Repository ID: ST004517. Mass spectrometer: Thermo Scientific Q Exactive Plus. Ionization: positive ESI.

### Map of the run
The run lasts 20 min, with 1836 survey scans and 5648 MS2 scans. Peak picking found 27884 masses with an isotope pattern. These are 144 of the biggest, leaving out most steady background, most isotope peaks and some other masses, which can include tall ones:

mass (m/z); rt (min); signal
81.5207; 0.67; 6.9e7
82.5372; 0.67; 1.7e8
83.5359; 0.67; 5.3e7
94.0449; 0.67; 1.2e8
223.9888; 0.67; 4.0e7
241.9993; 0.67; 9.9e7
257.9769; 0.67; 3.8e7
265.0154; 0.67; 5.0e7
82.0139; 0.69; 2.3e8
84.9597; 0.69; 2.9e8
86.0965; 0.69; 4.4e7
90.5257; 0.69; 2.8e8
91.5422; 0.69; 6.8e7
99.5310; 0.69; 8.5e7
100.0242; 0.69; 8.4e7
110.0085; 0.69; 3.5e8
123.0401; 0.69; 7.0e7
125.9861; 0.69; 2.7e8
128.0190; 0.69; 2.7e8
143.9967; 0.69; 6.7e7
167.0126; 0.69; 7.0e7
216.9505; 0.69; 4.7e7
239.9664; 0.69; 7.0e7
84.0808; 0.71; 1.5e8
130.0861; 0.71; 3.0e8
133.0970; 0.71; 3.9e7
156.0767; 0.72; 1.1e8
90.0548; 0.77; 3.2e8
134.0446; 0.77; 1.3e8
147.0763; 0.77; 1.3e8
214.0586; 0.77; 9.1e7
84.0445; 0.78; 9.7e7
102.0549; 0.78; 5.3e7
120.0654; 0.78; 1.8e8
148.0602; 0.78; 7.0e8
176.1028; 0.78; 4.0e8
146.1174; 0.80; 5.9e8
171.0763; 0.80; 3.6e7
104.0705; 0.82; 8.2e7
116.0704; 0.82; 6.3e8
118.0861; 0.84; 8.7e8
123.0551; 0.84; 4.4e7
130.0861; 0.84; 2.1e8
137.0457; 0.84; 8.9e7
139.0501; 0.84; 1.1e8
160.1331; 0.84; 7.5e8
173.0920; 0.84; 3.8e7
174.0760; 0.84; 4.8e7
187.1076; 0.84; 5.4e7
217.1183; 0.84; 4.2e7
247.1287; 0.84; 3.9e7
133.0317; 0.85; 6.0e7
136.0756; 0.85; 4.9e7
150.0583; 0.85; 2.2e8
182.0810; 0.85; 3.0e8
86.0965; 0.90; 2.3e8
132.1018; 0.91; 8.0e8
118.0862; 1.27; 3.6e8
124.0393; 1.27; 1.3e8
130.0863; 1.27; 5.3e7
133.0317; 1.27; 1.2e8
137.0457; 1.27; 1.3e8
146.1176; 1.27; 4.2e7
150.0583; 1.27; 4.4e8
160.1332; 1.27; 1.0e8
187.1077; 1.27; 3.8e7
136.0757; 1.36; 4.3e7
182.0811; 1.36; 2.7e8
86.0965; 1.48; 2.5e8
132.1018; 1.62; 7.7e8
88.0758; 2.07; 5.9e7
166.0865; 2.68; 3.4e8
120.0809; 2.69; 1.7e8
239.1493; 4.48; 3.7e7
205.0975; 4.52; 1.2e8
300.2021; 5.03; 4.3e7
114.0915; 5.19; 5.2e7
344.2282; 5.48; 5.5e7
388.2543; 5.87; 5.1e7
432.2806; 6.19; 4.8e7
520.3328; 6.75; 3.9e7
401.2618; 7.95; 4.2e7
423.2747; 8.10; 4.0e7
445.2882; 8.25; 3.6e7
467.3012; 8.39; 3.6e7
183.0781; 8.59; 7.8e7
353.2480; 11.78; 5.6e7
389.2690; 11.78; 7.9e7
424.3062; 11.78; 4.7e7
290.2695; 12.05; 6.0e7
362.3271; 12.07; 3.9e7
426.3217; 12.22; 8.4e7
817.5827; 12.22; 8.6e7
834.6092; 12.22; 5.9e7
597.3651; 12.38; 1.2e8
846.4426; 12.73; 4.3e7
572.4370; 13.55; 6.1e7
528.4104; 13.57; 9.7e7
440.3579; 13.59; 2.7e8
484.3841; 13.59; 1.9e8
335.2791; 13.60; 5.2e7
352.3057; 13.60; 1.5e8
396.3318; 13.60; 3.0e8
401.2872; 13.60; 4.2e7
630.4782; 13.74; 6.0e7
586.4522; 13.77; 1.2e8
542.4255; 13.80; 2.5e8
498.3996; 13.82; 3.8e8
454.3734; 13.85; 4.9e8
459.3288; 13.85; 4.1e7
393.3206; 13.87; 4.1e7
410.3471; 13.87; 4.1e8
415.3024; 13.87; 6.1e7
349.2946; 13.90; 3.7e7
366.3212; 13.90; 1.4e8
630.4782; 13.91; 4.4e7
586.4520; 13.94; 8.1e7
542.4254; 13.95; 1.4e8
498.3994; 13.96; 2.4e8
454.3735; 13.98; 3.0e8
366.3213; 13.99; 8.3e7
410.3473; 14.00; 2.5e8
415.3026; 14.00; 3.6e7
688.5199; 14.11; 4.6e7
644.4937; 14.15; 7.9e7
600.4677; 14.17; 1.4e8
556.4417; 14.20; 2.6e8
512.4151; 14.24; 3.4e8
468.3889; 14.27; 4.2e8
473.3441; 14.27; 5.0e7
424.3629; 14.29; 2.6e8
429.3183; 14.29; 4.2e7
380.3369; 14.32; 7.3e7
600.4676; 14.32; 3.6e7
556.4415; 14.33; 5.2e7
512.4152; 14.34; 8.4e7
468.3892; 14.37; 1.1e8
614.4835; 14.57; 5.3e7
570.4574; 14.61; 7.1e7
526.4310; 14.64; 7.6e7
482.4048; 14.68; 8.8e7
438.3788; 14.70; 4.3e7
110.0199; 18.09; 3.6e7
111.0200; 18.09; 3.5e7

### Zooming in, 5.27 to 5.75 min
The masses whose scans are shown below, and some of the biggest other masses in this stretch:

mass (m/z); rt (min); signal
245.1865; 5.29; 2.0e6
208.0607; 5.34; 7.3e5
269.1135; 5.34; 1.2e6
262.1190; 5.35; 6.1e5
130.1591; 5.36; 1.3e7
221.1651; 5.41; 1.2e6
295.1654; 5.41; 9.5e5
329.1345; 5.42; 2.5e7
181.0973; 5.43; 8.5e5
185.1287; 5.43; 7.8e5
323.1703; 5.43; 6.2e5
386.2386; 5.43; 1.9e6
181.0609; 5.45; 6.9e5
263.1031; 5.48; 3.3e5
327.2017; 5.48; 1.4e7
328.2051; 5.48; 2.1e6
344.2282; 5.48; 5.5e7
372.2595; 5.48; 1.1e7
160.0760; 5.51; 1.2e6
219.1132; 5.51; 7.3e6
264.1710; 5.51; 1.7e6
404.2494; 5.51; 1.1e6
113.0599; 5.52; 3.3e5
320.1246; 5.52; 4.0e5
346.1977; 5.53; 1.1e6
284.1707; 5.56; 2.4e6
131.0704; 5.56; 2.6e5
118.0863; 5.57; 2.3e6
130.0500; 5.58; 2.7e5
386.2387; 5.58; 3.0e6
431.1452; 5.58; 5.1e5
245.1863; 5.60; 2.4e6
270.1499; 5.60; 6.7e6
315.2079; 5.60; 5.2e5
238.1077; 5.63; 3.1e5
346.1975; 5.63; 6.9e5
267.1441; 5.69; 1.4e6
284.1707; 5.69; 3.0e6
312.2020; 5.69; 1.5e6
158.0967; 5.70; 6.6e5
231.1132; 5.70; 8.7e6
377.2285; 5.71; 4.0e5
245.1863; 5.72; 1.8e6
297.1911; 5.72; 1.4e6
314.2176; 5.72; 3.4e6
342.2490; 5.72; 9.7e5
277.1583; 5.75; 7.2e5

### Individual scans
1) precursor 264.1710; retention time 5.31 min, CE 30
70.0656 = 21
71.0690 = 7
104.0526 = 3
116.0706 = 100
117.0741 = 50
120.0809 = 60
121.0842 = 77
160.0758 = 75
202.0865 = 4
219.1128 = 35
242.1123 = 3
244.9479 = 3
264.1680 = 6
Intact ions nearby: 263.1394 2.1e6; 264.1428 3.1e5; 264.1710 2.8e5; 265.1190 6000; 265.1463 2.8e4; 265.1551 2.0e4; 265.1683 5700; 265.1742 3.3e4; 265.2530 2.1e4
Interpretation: Composition C14H22N3O2+; not identified further. This ion alone may not settle the call. (p = 0.95).
Fragment ions: 70.0656: C4H8N+; 116.0706: C5H10NO2+; 120.0809: C8H10N+; 160.0758: C10H10NO+; 219.1128: C12H15N2O2+; 264.1680: C14H22N3O2+ precursor

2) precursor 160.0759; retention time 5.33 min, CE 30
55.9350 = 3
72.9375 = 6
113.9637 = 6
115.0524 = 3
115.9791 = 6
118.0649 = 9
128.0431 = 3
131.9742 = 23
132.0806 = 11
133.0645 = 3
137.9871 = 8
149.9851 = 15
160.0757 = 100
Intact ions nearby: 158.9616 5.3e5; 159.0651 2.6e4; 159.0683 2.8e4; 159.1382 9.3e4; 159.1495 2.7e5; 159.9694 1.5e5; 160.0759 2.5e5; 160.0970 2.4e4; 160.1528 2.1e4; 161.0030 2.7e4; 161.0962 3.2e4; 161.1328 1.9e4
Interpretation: Composition C10H10NO+; not identified further.

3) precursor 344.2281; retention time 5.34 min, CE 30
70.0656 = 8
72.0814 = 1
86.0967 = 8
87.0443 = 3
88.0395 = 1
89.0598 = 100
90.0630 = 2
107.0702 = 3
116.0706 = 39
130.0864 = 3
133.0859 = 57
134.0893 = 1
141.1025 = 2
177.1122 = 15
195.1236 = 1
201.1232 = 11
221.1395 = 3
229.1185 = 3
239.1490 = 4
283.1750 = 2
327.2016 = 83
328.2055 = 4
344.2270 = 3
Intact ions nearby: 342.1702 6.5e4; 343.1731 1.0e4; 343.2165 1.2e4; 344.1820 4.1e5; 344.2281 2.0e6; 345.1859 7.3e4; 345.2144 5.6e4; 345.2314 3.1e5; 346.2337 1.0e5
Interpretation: Composition C14H34NO8+; not identified further. (p = 1.00). Class: Organooxygen compounds.
Fragment ions: 89.0598: C4H9O2+; 133.0859: C6H13O3+; 177.1122: C8H17O4+; 327.2016: C14H31O8+; 344.2270: C14H34NO8+ precursor

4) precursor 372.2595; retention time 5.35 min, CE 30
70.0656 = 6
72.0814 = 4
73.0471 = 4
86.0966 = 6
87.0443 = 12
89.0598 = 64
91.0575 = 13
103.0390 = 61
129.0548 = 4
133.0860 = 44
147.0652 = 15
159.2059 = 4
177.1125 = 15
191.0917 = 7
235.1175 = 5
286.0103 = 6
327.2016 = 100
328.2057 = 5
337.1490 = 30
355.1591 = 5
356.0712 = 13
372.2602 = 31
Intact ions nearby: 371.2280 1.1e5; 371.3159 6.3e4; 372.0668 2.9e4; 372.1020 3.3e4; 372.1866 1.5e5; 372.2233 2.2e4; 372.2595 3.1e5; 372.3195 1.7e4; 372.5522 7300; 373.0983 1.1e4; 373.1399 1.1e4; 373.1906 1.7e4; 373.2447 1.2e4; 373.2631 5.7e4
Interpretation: Tentative composition C16H38NO8+. (p = 0.51).
Fragment ions: 87.0443: C4H7O2+; 89.0598: C4H9O2+; 103.0390: C4H7O3+; 133.0860: C6H13O3+; 147.0652: C6H11O4+; 177.1125: C8H17O4+; 191.0917: C8H15O5+; 327.2016: C14H31O8+; 372.2602: C16H38NO8+ precursor

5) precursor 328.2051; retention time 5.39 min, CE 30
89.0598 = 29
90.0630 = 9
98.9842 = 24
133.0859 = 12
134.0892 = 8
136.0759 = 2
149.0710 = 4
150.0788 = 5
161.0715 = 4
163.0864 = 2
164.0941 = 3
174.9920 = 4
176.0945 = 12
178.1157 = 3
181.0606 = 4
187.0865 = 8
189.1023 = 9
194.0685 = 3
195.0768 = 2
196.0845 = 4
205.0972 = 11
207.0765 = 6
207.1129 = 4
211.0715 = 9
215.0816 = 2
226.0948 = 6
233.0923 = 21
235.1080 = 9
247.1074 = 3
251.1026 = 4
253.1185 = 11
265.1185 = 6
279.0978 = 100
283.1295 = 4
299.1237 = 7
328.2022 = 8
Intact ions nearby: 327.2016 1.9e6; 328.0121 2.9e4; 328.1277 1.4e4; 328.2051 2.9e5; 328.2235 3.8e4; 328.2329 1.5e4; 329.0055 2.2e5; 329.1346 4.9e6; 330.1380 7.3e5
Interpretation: Composition C14H31O8+; not identified further. What was isolated is the M+1 isotope of that ion.

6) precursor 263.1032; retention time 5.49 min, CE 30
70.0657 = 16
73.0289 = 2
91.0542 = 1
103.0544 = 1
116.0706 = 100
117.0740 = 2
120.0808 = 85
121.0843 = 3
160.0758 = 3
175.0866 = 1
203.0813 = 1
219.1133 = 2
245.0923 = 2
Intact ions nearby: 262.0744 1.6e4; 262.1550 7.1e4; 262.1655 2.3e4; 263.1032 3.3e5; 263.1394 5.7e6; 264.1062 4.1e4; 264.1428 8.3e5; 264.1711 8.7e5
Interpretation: Tentative composition C13H15N2O4+. (p = 0.68) Class: Carboxylic acids and derivatives. The spectrum may be mixed.
Fragment ions: 70.0657: C4H8N+; 116.0706: C5H10NO2+; 120.0808: C8H10N+
Ranked candidates for C13H14N2O4 [M+H]+: O=C(O)CC1NC(=O)C(Cc2ccccc2)NC1=O: 0.07; 6-amino-3-benzyl-1,4-oxazocane-2,5,8-trione, NC1CC(=O)OC(=O)C(Cc2ccccc2)NC1=O: 0.04; none of these: 0.89

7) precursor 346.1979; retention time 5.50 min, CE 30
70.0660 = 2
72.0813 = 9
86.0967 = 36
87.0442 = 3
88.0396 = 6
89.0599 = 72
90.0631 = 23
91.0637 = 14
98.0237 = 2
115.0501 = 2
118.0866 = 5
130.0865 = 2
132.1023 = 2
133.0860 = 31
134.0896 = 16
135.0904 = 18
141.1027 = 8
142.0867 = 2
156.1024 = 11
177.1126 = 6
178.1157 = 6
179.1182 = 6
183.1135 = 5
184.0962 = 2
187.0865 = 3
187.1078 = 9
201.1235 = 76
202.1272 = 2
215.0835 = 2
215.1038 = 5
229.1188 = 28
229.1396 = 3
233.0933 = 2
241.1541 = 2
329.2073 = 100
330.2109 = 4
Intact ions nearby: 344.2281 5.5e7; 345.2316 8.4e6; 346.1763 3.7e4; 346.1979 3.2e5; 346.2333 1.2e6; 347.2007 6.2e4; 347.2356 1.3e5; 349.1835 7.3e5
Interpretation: Composition C15H28N3O6+; not identified further. (p = 1.00) The spectrum may be mixed.
Fragment ions: 72.0813: C4H10N+; 86.0967: C5H12N+; 88.0396: C3H6NO2+; 89.0599: C4H9O2+; 118.0866: C5H12NO2+; 133.0860: C6H13O3+; 141.1027: C7H13N2O+; 156.1024: C8H14NO2+; 177.1126: C8H17O4+; 179.1182: C10H15N2O+; 183.1135: C9H15N2O2+; 187.1078: C8H15N2O3+; 201.1235: C9H17N2O3+; 215.1038: C9H15N2O4+; 229.1188: C10H17N2O4+

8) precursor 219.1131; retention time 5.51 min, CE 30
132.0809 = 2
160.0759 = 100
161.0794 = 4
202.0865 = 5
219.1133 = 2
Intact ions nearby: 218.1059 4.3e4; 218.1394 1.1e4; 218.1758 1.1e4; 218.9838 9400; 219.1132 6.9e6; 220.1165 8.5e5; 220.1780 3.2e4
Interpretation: [M+H]+ of C12H14N2O2; probably N-Acetylserotonin, CC(=O)NCCc1c[nH]c2ccc(O)cc12 or a near isomer. (p = 0.80). Class: Indoles and derivatives.
Fragment ions: 160.0759: C10H10NO+; 202.0865: C12H12NO2+; 219.1133: C12H15N2O2+ precursor
Ranked candidates for C12H14N2O2 [M+H]+: N-Acetylserotonin, CC(=O)NCCc1c[nH]c2ccc(O)cc12: 0.36; none of these: 0.64

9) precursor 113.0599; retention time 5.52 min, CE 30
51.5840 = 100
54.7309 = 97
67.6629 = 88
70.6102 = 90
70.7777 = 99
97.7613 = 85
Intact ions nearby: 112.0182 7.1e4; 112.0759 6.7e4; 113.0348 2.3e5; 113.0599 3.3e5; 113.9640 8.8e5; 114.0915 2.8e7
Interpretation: Tentative composition C6H9O2+. This scan alone may not settle the call. Some main peaks are unassigned, so the spectrum may be mixed. The spectrum may be mixed.

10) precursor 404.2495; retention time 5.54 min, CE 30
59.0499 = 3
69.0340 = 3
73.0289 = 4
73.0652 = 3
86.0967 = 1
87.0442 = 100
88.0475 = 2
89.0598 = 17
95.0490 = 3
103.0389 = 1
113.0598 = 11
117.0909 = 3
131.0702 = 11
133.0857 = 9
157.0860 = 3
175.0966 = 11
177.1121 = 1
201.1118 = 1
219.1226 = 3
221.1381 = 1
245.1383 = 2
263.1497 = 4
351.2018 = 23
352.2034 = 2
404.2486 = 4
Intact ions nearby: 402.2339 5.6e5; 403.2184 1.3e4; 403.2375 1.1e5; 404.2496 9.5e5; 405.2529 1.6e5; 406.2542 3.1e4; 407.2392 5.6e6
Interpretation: Tentative composition C16H38NO10+. This ion alone may not settle the call. (p = 0.82).
Fragment ions: 73.0289: C3H5O2+; 87.0442: C4H7O2+; 89.0598: C4H9O2+; 113.0598: C6H9O2+; 131.0702: C6H11O3+; 133.0857: C6H13O3+; 175.0966: C8H15O4+; 351.2018: C16H31O8+; 404.2486: C16H38NO10+ precursor

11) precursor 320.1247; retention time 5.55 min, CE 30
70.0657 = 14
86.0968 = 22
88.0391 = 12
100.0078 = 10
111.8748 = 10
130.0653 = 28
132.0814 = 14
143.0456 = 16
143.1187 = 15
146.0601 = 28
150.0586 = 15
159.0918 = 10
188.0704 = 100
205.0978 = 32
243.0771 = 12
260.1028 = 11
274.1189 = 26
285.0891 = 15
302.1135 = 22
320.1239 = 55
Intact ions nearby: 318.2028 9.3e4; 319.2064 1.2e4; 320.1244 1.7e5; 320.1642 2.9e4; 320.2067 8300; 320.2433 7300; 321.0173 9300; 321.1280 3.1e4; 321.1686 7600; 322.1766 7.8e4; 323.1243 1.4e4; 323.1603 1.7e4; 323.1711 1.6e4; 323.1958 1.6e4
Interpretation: [M+H]+ of C15H17N3O5; a weak lead is aspartyltryptophan, NC(CC(=O)O)C(=O)NC(Cc1c[nH]c2ccccc12)C(=O)O or something close to it. (p = 0.53). Class: Carboxylic acids and derivatives.
Fragment ions: 70.0657: C4H8N+; 86.0968: C5H12N+; 88.0391: C3H6NO2+; 130.0653: C9H8N+; 132.0814: C9H10N+; 143.0456: C5H7N2O3+; 146.0601: C9H8NO+; 159.0918: C10H11N2+; 188.0704: C11H10NO2+; 205.0978: C11H13N2O2+; 243.0771: C13H11N2O3+; 260.1028: C13H14N3O3+; 274.1189: C14H16N3O3+; 302.1135: C15H16N3O4+; 320.1239: C15H18N3O5+ precursor

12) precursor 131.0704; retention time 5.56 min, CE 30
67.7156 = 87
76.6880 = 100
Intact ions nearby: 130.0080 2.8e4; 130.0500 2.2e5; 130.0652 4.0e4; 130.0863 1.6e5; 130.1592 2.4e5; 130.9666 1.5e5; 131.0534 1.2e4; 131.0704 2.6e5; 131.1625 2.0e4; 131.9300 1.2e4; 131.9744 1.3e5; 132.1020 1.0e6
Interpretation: Tentative composition C6H11O3+. This scan alone may not settle the call. Some main peaks are unassigned, so the spectrum may be mixed.

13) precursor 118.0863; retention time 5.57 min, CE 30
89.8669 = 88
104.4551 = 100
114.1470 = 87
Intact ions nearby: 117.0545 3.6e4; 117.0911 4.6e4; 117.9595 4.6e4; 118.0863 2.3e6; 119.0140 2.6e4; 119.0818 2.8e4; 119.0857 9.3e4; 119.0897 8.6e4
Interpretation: Tentative composition C5H12NO2+. This scan alone may not settle the call. Some main peaks are unassigned, so the spectrum may be mixed.

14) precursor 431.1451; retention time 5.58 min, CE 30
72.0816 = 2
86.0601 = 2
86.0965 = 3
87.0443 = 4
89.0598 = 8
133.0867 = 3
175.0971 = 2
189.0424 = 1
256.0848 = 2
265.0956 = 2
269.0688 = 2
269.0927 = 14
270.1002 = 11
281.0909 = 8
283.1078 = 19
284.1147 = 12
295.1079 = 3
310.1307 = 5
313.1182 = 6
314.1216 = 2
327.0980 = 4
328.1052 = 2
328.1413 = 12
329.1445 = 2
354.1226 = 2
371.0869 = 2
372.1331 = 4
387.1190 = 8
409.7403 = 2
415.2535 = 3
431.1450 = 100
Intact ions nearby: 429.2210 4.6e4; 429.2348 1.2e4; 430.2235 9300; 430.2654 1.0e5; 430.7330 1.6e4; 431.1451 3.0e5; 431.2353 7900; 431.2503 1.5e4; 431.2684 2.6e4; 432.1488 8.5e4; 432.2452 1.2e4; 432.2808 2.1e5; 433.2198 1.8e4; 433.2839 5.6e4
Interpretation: Precursor loses C6H10O5 to 269.0927. Formula candidates: C21H23N2O8+ 0.82. Top candidate: [M+H]+ of C21H22N2O8. If C21H23N2O8+: assigned ions: 387.1190 C19H19N2O7+, 371.0869 C18H15N2O7+, 327.0980 C17H15N2O5+, 313.1182 C17H17N2O4+, 295.1079 C17H15N2O3+, 283.1078 C16H15N2O3+, 269.0927 C15H13N2O3+, 175.0971 C8H15O4+, 133.0867 C6H13O3+, 89.0598 C4H9O2+, 87.0443 C4H7O2+, 86.0965 C5H12N+, 86.0601 C4H8NO+, 72.0816 C4H10N+.

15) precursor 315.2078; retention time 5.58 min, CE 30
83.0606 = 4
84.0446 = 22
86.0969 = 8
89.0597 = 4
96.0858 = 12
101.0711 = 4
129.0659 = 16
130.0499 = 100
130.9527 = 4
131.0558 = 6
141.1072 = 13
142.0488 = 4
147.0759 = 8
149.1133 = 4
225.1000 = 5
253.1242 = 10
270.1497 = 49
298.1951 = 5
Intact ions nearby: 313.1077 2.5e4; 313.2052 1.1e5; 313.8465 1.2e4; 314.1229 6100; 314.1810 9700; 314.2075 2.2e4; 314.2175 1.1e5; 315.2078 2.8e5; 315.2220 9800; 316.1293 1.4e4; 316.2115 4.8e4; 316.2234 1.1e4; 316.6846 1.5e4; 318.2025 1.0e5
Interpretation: Precursor loses C2H7N to 270.1497. Small ions: 129.0659 C5H9N2O2+, 86.0969 C5H12N+, 84.0446 C4H6NO+.

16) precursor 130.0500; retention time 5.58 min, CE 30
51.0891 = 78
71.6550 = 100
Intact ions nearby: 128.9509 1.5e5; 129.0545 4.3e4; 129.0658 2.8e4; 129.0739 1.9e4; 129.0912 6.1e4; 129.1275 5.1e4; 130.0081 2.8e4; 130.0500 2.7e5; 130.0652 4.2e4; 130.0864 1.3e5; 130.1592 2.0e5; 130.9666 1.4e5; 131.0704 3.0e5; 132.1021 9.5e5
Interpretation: Tentative composition C5H8NO3+. This scan alone may not settle the call. Some main peaks are unassigned, so the spectrum may be mixed. The spectrum may be mixed.

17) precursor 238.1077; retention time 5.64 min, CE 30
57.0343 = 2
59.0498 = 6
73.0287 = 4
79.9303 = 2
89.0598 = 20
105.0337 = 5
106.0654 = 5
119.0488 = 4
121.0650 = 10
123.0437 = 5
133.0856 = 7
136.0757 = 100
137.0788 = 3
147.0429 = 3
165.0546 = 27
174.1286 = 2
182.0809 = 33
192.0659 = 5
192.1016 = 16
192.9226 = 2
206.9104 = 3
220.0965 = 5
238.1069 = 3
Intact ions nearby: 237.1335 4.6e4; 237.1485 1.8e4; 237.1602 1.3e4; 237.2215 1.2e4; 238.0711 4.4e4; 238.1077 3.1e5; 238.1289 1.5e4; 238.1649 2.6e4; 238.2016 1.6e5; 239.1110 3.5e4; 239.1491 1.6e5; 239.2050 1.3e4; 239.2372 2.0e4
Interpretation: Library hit: CCC(=O)NC(Cc1ccc(O)cc1)C(=O)O; C12H15NO4; [M+H]+.
Fragment ions: 57.0343: C3H5O+; 89.0598: C4H9O2+; 119.0488: C8H7O+; 121.0650: C8H9O+; 123.0437: C7H7O2+; 133.0856: C6H13O3+; 136.0757: C8H10NO+ tyrosine immonium; 165.0546: C9H9O3+ (*C(Cc1ccc(O)cc1)C(=O)O); 182.0809: C9H12NO3+ (*NC(Cc1ccc(O)cc1)C(=O)O); 192.1016: C11H14NO2+; 220.0965: C12H14NO3+; 238.1069: C12H16NO4+ precursor

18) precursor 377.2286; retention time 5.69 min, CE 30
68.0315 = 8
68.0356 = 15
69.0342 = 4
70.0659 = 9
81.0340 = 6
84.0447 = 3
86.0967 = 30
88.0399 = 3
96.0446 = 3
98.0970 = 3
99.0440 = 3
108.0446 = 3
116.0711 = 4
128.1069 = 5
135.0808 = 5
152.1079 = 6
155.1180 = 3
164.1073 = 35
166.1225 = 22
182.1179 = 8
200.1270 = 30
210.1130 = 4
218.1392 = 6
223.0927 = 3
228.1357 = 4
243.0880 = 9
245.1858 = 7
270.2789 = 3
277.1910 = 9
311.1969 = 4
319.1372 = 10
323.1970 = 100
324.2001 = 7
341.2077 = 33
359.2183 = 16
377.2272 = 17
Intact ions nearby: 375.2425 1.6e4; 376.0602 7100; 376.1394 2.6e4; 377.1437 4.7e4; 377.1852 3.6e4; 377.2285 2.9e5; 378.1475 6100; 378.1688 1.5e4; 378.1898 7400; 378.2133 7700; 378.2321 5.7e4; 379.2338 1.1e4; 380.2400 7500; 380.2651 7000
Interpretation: C17H33N2O7+; most likely C17H32N2O7 as [M+H]+. No structure assigned. (p = 0.86).
Fragment ions: 69.0342: C4H5O+; 70.0659: C4H8N+; 81.0340: C5H5O+; 86.0967: C5H12N+; 128.1069: C7H14NO+; 135.0808: C9H11O+; 152.1079: C9H14NO+; 164.1073: C10H14NO+; 166.1225: C10H16NO+; 182.1179: C10H16NO2+; 218.1392: C10H20NO4+; 245.1858: C12H25N2O3+; 277.1910: C16H25N2O2+; 311.1969: C16H27N2O4+; 323.1970: C17H27N2O4+; 341.2077: C17H29N2O5+; 359.2183: C17H31N2O6+; 377.2272: C17H33N2O7+ precursor

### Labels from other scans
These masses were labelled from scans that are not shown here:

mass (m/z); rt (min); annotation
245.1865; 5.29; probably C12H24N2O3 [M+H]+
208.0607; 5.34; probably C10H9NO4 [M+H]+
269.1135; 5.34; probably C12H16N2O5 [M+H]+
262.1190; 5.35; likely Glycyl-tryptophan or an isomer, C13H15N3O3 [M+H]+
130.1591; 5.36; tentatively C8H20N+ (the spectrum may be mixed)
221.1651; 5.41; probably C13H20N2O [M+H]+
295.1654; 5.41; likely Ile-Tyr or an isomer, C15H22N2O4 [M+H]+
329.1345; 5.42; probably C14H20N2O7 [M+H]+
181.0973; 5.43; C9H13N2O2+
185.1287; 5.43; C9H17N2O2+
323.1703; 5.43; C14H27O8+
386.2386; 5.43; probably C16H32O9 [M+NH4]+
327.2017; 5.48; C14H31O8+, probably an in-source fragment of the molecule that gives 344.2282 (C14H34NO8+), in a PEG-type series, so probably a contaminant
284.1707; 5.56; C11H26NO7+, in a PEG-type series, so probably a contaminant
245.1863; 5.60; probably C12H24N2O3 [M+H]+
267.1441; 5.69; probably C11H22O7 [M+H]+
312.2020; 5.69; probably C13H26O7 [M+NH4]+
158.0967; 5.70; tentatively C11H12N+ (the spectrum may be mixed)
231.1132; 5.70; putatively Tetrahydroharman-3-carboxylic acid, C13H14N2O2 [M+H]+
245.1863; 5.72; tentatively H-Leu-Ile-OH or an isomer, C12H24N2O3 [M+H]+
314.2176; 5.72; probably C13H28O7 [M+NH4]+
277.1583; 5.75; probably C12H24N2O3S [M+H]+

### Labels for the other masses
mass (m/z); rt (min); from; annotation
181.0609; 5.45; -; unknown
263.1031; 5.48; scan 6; tentatively C13H15N2O4+ (the spectrum may be mixed)
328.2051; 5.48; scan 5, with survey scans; probably an isotope peak of 327.2017
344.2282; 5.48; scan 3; C14H34NO8+, in a PEG-type series, so probably a contaminant
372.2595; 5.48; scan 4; tentatively C16H38NO8+, in a PEG-type series, so probably a contaminant
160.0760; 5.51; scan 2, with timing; C10H10NO+, probably an in-source fragment of the molecule that gives 219.1132 (likely N-Acetylserotonin or an isomer)
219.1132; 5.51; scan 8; likely N-Acetylserotonin or an isomer, C12H14N2O2 [M+H]+
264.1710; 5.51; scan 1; probably C14H22N3O2+
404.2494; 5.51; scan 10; tentatively C16H38NO10+
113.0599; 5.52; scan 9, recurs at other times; tentatively C6H9O2+ (the spectrum may be mixed) (perhaps background, or a peak's tail)
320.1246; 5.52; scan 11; tentatively aspartyltryptophan or an isomer, C15H17N3O5 [M+H]+
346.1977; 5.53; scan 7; C15H28N3O6+ (the spectrum may be mixed)
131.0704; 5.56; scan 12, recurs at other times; tentatively C6H11O3+ (the spectrum may be mixed) (perhaps background, or a peak's tail)
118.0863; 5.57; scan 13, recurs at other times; tentatively C5H12NO2+ (the spectrum may be mixed) (perhaps background, or a peak's tail)
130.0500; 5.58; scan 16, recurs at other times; tentatively C5H8NO3+ (the spectrum may be mixed) (perhaps background, or a peak's tail)
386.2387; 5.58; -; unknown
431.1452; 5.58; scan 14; unknown
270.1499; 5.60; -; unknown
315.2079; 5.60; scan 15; unknown
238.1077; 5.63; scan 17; putatively CCC(=O)NC(Cc1ccc(O)cc1)C(=O)O, C12H15NO4 [M+H]+
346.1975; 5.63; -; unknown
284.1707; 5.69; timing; probably [M+NH4]+ of the molecule that gives 267.1441 (C11H22O7)
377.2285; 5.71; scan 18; probably C17H32N2O7 [M+H]+
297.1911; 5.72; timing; probably [M+H]+ of the molecule that gives 314.2176 (C13H28O7)
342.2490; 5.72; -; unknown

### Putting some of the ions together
- At 5.51 min, 2 masses probably come from one molecule, likely N-Acetylserotonin or an isomer (C12H14N2O2): 219.1132 [M+H]+ and 160.0760 fragment.
- At 5.69 min, 2 masses probably come from one molecule, C11H22O7: 267.1441 [M+H]+ and 284.1707 [M+NH4]+.
- At 5.72 min, 2 masses probably come from one molecule, C13H28O7: 314.2176 [M+NH4]+ and 297.1911 [M+H]+.